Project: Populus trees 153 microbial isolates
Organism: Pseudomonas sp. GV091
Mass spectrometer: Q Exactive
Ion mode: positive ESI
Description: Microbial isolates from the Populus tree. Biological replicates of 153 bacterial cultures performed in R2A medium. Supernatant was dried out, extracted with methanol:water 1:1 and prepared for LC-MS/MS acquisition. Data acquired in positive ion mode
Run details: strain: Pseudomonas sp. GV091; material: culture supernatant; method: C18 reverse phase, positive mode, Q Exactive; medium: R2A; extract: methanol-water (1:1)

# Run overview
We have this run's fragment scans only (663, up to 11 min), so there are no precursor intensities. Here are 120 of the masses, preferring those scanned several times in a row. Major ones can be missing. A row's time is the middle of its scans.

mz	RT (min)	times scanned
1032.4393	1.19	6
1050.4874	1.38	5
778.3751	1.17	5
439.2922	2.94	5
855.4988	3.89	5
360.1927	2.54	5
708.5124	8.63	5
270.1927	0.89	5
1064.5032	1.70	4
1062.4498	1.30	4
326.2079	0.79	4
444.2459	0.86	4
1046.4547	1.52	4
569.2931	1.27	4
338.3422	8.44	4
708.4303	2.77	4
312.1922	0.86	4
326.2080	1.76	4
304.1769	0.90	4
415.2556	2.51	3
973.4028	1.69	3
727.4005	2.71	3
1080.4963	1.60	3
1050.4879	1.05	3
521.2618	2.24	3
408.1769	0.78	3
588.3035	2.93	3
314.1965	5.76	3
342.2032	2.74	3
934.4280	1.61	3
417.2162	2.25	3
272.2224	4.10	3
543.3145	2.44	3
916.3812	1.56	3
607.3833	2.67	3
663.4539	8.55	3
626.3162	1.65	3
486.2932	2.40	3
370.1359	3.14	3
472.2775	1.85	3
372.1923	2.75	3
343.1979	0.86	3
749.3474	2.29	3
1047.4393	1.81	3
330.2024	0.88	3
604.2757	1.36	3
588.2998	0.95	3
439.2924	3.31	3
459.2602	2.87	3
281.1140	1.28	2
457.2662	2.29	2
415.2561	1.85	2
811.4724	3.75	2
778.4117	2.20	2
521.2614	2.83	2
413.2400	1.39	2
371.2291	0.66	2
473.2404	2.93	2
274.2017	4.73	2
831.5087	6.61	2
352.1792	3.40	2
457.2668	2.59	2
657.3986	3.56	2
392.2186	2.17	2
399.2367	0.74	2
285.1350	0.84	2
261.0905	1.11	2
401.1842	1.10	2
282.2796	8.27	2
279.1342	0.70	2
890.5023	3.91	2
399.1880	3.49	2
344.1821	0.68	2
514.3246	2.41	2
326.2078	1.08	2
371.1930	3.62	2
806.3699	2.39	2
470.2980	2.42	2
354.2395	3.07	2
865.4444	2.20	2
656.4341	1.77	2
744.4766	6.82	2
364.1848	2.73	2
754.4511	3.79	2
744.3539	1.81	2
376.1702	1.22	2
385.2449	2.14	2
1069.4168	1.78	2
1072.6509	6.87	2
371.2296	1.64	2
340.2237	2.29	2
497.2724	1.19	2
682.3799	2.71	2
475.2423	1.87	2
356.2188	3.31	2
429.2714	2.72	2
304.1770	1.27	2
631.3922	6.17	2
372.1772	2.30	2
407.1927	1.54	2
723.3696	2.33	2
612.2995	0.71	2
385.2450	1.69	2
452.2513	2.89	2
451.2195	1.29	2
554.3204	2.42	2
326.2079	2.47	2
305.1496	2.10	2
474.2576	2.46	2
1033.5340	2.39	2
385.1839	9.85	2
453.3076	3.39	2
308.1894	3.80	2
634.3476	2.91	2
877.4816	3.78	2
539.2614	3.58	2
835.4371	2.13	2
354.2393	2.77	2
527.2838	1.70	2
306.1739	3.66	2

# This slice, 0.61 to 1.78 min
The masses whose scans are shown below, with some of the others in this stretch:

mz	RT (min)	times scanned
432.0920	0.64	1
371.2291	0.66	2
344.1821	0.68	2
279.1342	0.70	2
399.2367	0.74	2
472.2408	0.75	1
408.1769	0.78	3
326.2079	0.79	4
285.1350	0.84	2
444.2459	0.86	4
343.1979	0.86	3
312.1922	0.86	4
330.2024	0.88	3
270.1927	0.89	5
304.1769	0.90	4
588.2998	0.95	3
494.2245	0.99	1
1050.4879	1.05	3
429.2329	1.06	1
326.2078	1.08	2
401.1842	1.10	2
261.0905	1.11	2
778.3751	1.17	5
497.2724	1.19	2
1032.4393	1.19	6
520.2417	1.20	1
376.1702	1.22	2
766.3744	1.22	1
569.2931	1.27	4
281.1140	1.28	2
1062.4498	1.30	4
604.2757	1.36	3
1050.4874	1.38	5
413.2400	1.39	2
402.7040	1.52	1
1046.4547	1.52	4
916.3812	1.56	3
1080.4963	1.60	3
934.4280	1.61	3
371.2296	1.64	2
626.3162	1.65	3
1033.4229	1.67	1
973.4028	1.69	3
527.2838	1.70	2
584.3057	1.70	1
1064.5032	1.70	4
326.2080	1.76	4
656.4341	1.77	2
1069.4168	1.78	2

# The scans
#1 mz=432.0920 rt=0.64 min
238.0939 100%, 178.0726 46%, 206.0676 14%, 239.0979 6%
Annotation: Ion formula probably C14H19N5O9P+. Estimated probability 0.64.
Assigned peaks: 178.0726 C7H8N5O+; 206.0676 C8H8N5O2+; 238.0939 C9H12N5O3+ loss of C5H7O6P
Candidates for C14H18N5O9P [M+H]+, with the chance of each: 0.12 COC(=O)C(C)Nc1nc2c(ncn2C2OC3COP(=O)(O)OC3C2O)c(=O)[nH]1 (in silico); 0.88 other

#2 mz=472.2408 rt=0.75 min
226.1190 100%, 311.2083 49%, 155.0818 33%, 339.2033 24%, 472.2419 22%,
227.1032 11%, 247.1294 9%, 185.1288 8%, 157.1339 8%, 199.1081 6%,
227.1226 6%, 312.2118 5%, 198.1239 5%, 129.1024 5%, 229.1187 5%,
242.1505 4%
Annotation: Likely formula C20H33N5O8 ([M+H]+, ion C20H34N5O8+). Estimated probability 0.98.
Assigned peaks: 129.1024 C6H13N2O+; 155.0818 C7H11N2O2+; 157.1339 C8H17N2O+; 185.1288 C9H17N2O2+; 198.1239 C9H16N3O2+; 199.1081 C9H15N2O3+; 226.1190 C10H16N3O3+; 227.1032 C10H15N2O4+; 229.1187 C10H17N2O4+; 242.1505 C11H20N3O3+; 247.1294 C10H19N2O5+; 311.2083 C15H27N4O3+ loss of C5H7NO5; 339.2033 C16H27N4O4+ loss of C4H7NO4; 472.2419 precursor

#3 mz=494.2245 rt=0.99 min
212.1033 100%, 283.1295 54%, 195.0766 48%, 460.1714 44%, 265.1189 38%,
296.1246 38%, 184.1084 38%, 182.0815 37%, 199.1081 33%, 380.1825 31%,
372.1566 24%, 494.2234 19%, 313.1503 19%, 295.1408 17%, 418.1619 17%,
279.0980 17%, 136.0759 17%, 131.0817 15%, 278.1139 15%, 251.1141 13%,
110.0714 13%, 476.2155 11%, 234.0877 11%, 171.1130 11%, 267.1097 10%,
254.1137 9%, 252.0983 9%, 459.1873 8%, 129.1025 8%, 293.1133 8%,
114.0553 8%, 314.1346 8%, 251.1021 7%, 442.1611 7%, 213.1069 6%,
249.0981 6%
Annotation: Likely formula C22H31N5O8 ([M+H]+, ion C22H32N5O8+). Estimated probability 1.00.
Assigned peaks: 110.0714 C5H8N3+; 114.0553 C5H8NO2+; 129.1025 C6H13N2O+; 131.0817 C5H11N2O2+; 136.0759 C8H10NO+; 171.1130 C8H15N2O2+; 182.0815 C9H12NO3+; 184.1084 C8H14N3O2+; 195.0766 C9H11N2O3+; 199.1081 C9H15N2O3+; 212.1033 C9H14N3O3+; 234.0877 C11H12N3O3+; 249.0981 C11H13N4O3+; 251.1021 C12H15N2O4+; 251.1141 C11H15N4O3+; 252.0983 C11H14N3O4+; 254.1137 C11H16N3O4+; 265.1189 C13H17N2O4+; 267.1097 C11H15N4O4+; 278.1139 C13H16N3O4+; 279.0980 C13H15N2O5+; 283.1295 C13H19N2O5+; 293.1133 C14H17N2O5+; 295.1408 C13H19N4O4+ loss of C9H13NO4; 296.1246 C13H18N3O5+ loss of C9H14N2O3; 313.1503 C13H21N4O5+ loss of C9H11NO3; 314.1346 C13H20N3O6+ loss of C9H12N2O2; 372.1566 C19H22N3O5+ loss of C3H10N2O3; 380.1825 C18H26N3O6+ loss of C4H6N2O2; 418.1619 C20H24N3O7+ loss of C2H8N2O; 459.1873 C22H27N4O7+ loss of H2O + NH3; 476.2155 C22H30N5O7+ loss of H2O; 494.2234 precursor
Candidates for C22H31N5O8 [M+H]+, with the chance of each: 0.13 CC(O)C(NC(=O)C1CCCN1C(=O)C(N)CC(N)=O)C(=O)NC(Cc1ccc(O)cc1)C(=O)O (in silico); 0.87 other

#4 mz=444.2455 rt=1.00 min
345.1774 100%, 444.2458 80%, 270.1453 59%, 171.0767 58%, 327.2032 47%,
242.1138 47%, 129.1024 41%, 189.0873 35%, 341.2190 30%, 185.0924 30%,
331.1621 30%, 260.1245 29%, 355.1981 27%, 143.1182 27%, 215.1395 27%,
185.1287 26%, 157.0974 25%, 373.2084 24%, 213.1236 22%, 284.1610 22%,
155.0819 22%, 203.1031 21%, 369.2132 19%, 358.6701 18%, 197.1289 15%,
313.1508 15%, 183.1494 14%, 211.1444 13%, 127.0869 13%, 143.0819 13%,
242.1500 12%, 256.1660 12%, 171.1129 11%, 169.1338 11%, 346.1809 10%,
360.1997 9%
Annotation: Likely formula C19H33N5O7 ([M+H]+, ion C19H34N5O7+). Estimated probability 0.92.
Assigned peaks: 127.0869 C6H11N2O+; 129.1024 C6H13N2O+; 143.0819 C6H11N2O2+; 143.1182 C7H15N2O+; 155.0819 C7H11N2O2+; 157.0974 C7H13N2O2+; 169.1338 C9H17N2O+; 171.0767 C7H11N2O3+; 171.1129 C8H15N2O2+; 183.1494 C10H19N2O+; 185.0924 C8H13N2O3+; 185.1287 C9H17N2O2+; 189.0873 C7H13N2O4+; 197.1289 C10H17N2O2+; 203.1031 C8H15N2O4+; 211.1444 C11H19N2O2+; 213.1236 C10H17N2O3+; 215.1395 C10H19N2O3+; 242.1138 C10H16N3O4+; 242.1500 C11H20N3O3+; 256.1660 C12H22N3O3+ loss of C7H12N2O4; 260.1245 C10H18N3O5+ loss of C9H16N2O2; 270.1453 C12H20N3O4+ loss of C7H14N2O3; 284.1610 C13H22N3O4+ loss of C6H12N2O3; 313.1508 C13H21N4O5+ loss of C6H13NO2; 327.2032 C15H27N4O4+ loss of C4H7NO3; 331.1621 C13H23N4O6+ loss of C6H11NO; 341.2190 C16H29N4O4+ loss of C3H5NO3; 345.1774 C14H25N4O6+ loss of C5H9NO; 355.1981 C16H27N4O5+ loss of C3H7NO2; 369.2132 C17H29N4O5+ loss of C2H5NO2; 373.2084 C16H29N4O6+ loss of C3H5NO; 444.2458 precursor

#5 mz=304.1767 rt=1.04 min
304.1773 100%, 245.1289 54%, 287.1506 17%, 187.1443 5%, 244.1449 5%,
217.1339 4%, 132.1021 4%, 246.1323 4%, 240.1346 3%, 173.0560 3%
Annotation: [M+H]+ of C15H21N5O2; a weak lead is N=C(N)NCCCC1NC(=O)C(Cc2ccccc2)NC1=O or something close to it. Estimated probability 0.63. Likely class: Carboxylic acids and derivatives.
Assigned peaks: 132.1021 C6H14NO2+ loss of C9H8N4; 187.1443 C9H19N2O2+ loss of C6H3N3; 217.1339 C13H17N2O+ loss of C2H5N3O; 244.1449 C14H18N3O+ loss of CH4N2O; 245.1289 C14H17N2O2+ loss of CH5N3; 287.1506 C15H19N4O2+ loss of NH3; 304.1773 precursor

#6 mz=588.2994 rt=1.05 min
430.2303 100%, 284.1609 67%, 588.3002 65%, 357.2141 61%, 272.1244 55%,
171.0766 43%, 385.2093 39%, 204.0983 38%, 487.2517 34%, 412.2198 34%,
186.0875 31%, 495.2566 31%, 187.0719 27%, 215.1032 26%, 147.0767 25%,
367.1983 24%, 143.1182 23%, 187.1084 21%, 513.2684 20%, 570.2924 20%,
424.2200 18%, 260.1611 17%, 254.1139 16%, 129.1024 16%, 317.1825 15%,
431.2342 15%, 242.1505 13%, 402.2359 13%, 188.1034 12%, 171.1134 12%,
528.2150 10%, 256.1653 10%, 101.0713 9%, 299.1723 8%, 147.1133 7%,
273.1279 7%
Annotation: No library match. No confident formula. Losses from the precursor: C2H5NO2 to 513.2684. Small ions: 171.1134 C8H15N2O2+, 171.0766 C7H11N2O3+, 147.1133 C6H15N2O2+, 147.0767 C5H11N2O3+, 143.1182 C7H15N2O+, 129.1024 C6H13N2O+, 101.0713 C4H9N2O+.

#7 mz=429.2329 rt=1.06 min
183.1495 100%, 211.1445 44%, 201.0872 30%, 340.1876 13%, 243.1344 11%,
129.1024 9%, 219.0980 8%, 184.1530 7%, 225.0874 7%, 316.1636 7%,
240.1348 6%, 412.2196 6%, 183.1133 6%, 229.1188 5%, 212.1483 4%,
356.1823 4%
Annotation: Likely formula C19H32N4O7 ([M+H]+, ion C19H33N4O7+). Estimated probability 0.73.
Assigned peaks: 129.1024 C6H13N2O+; 183.1133 C9H15N2O2+; 183.1495 C10H19N2O+; 201.0872 C8H13N2O4+; 211.1445 C11H19N2O2+; 219.0980 C8H15N2O5+; 225.0874 C10H13N2O4+; 229.1188 C10H17N2O4+; 240.1348 C11H18N3O3+ loss of C8H15NO4; 243.1344 C11H19N2O4+ loss of C8H14N2O3; 340.1876 C16H26N3O5+ loss of C3H7NO2; 356.1823 C16H26N3O6+ loss of C3H7NO

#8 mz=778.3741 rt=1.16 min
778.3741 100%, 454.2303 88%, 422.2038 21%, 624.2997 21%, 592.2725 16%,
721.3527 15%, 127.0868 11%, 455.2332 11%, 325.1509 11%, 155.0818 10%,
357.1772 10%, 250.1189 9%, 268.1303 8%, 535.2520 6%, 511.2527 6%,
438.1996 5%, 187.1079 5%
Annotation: Likely formula C34H51N9O12 ([M+H]+, ion C34H52N9O12+). Estimated probability 0.89.
Assigned peaks: 127.0868 C6H11N2O+; 155.0818 C7H11N2O2+; 187.1079 C8H15N2O3+; 250.1189 C12H16N3O3+; 592.2725 C26H38N7O9+ loss of C8H14N2O3; 721.3527 C32H49N8O11+ loss of C2H3NO; 778.3741 precursor
Candidates for C34H51N9O12 [M+H]+, with the chance of each: 0.12 CC(NC(=O)C1CCCN1C(=O)CNC(=O)C1CC(O)CN1C(=O)C1CCCN1C(=O)CNC(=O)C1CC(O)CN1C(=O)C1CCCN1C(=O)CN)C(=O)O (in silico); 0.88 other

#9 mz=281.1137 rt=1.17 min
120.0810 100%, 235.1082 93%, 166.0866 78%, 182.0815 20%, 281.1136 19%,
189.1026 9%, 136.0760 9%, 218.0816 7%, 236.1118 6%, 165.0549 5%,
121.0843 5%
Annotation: Likely Asp-Phe, NC(CC(=O)O)C(=O)NC(Cc1ccccc1)C(=O)O or a close isomer (C13H16N2O5, [M+H]+). Estimated probability 0.85.
Assigned peaks: 120.0810 C8H10N+ loss of C5H7NO5; 136.0760 C8H10NO+ loss of C5H7NO4; 165.0549 C9H9O3+ loss of C4H8N2O2; 166.0866 C9H12NO2+ loss of C4H5NO3; 182.0815 C9H12NO3+ loss of C4H5NO2; 189.1026 C11H13N2O+ loss of C2H4O4; 218.0816 C12H12NO3+ loss of CH5NO2; 235.1082 C12H15N2O3+ loss of CH2O2; 281.1136 precursor

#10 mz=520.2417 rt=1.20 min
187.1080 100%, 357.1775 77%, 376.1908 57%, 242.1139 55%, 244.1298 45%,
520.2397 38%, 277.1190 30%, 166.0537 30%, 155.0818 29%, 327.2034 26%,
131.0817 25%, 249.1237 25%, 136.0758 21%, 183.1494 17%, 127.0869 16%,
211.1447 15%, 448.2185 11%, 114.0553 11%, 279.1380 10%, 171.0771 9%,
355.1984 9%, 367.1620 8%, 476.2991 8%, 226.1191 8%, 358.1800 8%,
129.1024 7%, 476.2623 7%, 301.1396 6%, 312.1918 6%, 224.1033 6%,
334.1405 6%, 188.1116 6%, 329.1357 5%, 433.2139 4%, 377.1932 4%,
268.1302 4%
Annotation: Likely formula C24H33N5O8 ([M+H]+, ion C24H34N5O8+). This scan alone may not settle the call. Estimated probability 0.74.
Assigned peaks: 114.0553 C5H8NO2+; 127.0869 C6H11N2O+; 129.1024 C6H13N2O+; 131.0817 C5H11N2O2+; 136.0758 C8H10NO+; 155.0818 C7H11N2O2+; 166.0537 C11H6N2+•; 171.0771 C7H11N2O3+; 183.1494 C10H19N2O+; 187.1080 C8H15N2O3+; 211.1447 C11H19N2O2+; 224.1033 C10H14N3O3+; 226.1191 C10H16N3O3+; 242.1139 C10H16N3O4+; 244.1298 C10H18N3O4+; 249.1237 C13H17N2O3+; 268.1302 C12H18N3O4+; 277.1190 C14H17N2O4+; 279.1380 C19H19O2+; 301.1396 C13H21N2O6+; 312.1918 C15H26N3O4+; 327.2034 C15H27N4O4+ loss of C9H7NO4; 329.1357 C14H21N2O7+ loss of C10H13N3O; 334.1405 C16H20N3O5+ loss of C8H14N2O3; 355.1984 C16H27N4O5+ loss of C8H7NO3; 357.1775 C15H25N4O6+ loss of C9H9NO2; 367.1620 C16H23N4O6+ loss of C8H11NO2; 376.1908 C22H24N4O2+•; 448.2185 C21H30N5O6+ loss of C3H4O2; 520.2397 precursor

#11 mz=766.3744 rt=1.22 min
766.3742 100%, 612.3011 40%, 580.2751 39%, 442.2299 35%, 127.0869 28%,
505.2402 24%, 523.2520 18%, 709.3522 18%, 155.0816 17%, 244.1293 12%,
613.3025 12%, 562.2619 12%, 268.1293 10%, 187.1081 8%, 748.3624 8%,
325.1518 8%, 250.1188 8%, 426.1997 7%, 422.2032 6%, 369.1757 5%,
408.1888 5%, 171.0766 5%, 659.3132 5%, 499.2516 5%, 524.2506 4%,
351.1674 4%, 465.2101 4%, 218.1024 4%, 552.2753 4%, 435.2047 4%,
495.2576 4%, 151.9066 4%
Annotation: Ion formula probably C33H52N9O12+. Estimated probability 0.78.
Assigned peaks: 127.0869 C6H11N2O+; 155.0816 C7H11N2O2+; 171.0766 C7H11N2O3+; 187.1081 C8H15N2O3+; 218.1024 C9H16NO5+; 244.1293 C10H18N3O4+; 250.1188 C12H16N3O3+; 268.1293 C12H18N3O4+; 369.1757 C15H29O10+; 709.3522 C31H49N8O11+ loss of C2H3NO; 748.3624 C33H50N9O11+ loss of H2O; 766.3742 precursor

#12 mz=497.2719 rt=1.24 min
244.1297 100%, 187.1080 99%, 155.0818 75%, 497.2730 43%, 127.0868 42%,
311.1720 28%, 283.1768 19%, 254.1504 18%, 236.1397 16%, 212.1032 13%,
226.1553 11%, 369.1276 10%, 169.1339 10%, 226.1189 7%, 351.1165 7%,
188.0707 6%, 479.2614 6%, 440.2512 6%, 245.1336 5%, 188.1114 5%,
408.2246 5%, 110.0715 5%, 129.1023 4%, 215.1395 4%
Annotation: Likely CC(NC(=O)C1CCCN1C(=O)CNC(=O)C(NC(=O)C1CCCN1C(=O)CN)C(C)C)C(=O)O or a close isomer (C22H36N6O7, [M+H]+). Estimated probability 0.74. Likely class: Polypeptides.
Assigned peaks: 110.0715 C5H8N3+; 127.0868 C6H11N2O+; 129.1023 C6H13N2O+; 155.0818 C7H11N2O2+; 169.1339 C9H17N2O+; 187.1080 C8H15N2O3+; 188.0707 C11H10NO2+; 212.1032 C9H14N3O3+; 215.1395 C10H19N2O3+; 226.1189 C10H16N3O3+; 226.1553 C11H20N3O2+; 236.1397 C12H18N3O2+; 244.1297 C10H18N3O4+; 254.1504 C12H20N3O3+; 283.1768 C13H23N4O3+; 311.1720 C14H23N4O4+ loss of C8H14N2O3; 369.1276 C14H19N5O7+•; 408.2246 C19H30N5O5+ loss of C3H7NO2; 440.2512 C20H34N5O6+ loss of C2H3NO; 479.2614 C22H35N6O6+ loss of H2O; 497.2730 precursor

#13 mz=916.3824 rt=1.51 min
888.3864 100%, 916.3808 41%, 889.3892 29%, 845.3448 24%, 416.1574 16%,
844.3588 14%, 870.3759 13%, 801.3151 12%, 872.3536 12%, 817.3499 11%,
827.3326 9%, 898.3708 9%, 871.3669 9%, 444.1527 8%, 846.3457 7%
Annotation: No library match. No confident formula. Losses from the precursor: CO to 888.3864, CH2O2 to 870.3759.

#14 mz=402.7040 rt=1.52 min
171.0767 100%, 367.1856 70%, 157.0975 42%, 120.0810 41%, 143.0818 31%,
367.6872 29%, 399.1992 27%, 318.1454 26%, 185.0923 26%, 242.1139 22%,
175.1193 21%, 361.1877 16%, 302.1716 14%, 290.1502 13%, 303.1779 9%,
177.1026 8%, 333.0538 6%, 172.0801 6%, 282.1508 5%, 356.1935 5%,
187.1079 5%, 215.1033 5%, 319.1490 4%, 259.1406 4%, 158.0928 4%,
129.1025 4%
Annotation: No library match. No confident formula. Small ions: 171.0767 C7H11N2O3+, 157.0975 C7H13N2O2+, 143.0818 C6H11N2O2+, 120.0810 C8H10N+. Commonly read as 120.0810 (phenylalanine immonium), though other structures fit.

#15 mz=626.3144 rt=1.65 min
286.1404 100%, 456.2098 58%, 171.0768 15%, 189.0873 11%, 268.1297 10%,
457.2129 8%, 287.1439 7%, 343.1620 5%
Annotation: Ion formula probably C27H44N7O10+. Estimated probability 0.66.
Assigned peaks: 171.0768 C7H11N2O3+; 189.0873 C7H13N2O4+; 343.1620 C14H23N4O6+; 456.2098 C19H30N5O8+ loss of C8H14N2O2

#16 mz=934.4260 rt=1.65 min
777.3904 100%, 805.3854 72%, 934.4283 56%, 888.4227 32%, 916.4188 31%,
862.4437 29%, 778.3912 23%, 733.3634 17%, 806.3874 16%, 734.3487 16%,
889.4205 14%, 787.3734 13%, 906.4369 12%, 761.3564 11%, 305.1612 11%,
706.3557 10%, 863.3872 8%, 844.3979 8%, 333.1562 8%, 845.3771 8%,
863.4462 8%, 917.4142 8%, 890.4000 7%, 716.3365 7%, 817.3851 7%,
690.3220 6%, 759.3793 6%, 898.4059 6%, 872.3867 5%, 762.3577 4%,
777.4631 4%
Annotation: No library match. No confident formula. Losses from the precursor: CH2O2 to 888.4227, C5H7NO3 to 805.3854.

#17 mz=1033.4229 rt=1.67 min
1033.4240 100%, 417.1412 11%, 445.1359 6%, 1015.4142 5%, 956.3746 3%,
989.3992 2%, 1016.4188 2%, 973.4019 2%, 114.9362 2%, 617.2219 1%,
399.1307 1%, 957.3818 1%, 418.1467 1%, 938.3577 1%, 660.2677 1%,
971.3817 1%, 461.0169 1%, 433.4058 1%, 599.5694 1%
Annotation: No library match. No confident formula. Losses from the precursor: H2O to 1015.4142, C2H4O2 to 973.4019.

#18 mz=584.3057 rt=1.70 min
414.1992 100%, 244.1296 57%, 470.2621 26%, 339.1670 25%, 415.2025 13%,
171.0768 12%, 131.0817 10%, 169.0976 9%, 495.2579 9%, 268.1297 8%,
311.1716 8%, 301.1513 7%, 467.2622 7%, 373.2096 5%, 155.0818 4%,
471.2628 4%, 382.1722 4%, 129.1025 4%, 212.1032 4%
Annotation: Ion formula probably C25H42N7O9+. Estimated probability 0.67.
Assigned peaks: 129.1025 C6H13N2O+; 131.0817 C5H11N2O2+; 155.0818 C7H11N2O2+; 169.0976 C8H13N2O2+; 171.0768 C7H11N2O3+; 212.1032 C9H14N3O3+; 244.1296 C10H18N3O4+; 301.1513 C12H21N4O5+; 311.1716 C14H23N4O4+; 339.1670 C15H23N4O5+; 382.1722 C16H24N5O6+; 414.1992 C17H28N5O7+ loss of C8H14N2O2; 467.2622 C21H35N6O6+ loss of C4H7NO3; 470.2621 C21H36N5O7+ loss of C4H6N2O2

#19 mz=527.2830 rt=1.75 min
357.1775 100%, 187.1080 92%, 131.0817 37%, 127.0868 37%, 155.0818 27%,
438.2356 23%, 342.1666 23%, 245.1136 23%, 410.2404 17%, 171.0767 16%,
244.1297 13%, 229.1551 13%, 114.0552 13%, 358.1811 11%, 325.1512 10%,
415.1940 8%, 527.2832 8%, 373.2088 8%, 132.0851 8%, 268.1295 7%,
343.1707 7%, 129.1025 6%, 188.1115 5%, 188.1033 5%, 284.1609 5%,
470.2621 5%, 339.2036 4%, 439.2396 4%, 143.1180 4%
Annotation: Likely formula C23H38N6O8 ([M+H]+, ion C23H39N6O8+). This scan alone may not settle the call. Estimated probability 0.87.
Assigned peaks: 114.0552 C5H8NO2+; 127.0868 C6H11N2O+; 129.1025 C6H13N2O+; 131.0817 C5H11N2O2+; 143.1180 C7H15N2O+; 155.0818 C7H11N2O2+; 171.0767 C7H11N2O3+; 187.1080 C8H15N2O3+; 188.1033 C7H14N3O3+; 229.1551 C11H21N2O3+; 244.1297 C10H18N3O4+; 245.1136 C10H17N2O5+; 268.1295 C12H18N3O4+; 284.1609 C13H22N3O4+; 325.1512 C14H21N4O5+; 339.2036 C16H27N4O4+ loss of C7H12N2O4; 342.1666 C15H24N3O6+ loss of C8H15N3O2; 357.1775 C15H25N4O6+ loss of C8H14N2O2; 373.2088 C16H29N4O6+ loss of C7H10N2O2; 410.2404 C19H32N5O5+ loss of C4H7NO3; 415.1940 C16H27N6O7+ loss of C7H12O; 438.2356 C20H32N5O6+ loss of C3H7NO2; 470.2621 C21H36N5O7+ loss of C2H3NO; 527.2832 precursor

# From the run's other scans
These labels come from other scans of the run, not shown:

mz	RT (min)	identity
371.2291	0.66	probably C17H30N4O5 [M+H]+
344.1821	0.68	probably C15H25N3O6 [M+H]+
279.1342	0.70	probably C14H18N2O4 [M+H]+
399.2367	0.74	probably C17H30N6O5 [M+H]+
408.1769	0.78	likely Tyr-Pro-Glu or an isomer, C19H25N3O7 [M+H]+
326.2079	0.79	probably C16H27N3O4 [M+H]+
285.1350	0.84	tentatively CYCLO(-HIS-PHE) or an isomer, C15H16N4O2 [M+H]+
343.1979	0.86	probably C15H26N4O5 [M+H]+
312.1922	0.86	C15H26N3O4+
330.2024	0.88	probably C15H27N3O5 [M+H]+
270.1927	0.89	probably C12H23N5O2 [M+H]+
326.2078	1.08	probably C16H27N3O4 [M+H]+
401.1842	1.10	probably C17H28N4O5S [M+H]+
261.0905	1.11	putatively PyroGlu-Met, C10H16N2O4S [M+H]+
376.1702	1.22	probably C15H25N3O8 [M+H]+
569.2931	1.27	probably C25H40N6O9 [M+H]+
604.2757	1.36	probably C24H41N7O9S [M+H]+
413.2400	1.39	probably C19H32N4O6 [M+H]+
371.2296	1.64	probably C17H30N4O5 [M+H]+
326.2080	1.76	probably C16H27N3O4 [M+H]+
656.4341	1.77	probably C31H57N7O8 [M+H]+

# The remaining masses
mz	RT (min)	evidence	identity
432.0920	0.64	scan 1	tentatively C14H19N5O9P+
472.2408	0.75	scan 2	probably C20H33N5O8 [M+H]+
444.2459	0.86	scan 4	probably C19H33N5O7 [M+H]+
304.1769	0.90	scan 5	tentatively N=C(N)NCCCC1NC(=O)C(Cc2ccccc2)NC1=O or an isomer, C15H21N5O2 [M+H]+
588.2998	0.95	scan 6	no label
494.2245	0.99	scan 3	probably C22H31N5O8 [M+H]+
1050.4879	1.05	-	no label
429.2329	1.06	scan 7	probably C19H32N4O7 [M+H]+
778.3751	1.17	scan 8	probably C34H51N9O12 [M+H]+
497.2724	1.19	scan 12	likely CC(NC(=O)C1CCCN1C(=O)CNC(=O)C(NC(=O)C1CCCN1C(=O)CN)C(C)C)C(=O)O or an isomer, C22H36N6O7 [M+H]+
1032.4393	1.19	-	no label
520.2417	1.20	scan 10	probably C24H33N5O8 [M+H]+
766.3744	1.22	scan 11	tentatively C33H52N9O12+
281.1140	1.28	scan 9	likely Asp-Phe or an isomer, C13H16N2O5 [M+H]+
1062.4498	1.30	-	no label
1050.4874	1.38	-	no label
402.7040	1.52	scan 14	no label
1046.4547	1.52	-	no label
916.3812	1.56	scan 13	no label
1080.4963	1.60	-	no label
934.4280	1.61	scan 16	no label
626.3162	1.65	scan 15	tentatively C27H44N7O10+
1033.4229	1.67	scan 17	no label
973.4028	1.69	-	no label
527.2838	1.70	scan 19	probably C23H38N6O8 [M+H]+
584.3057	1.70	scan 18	tentatively C25H42N7O9+
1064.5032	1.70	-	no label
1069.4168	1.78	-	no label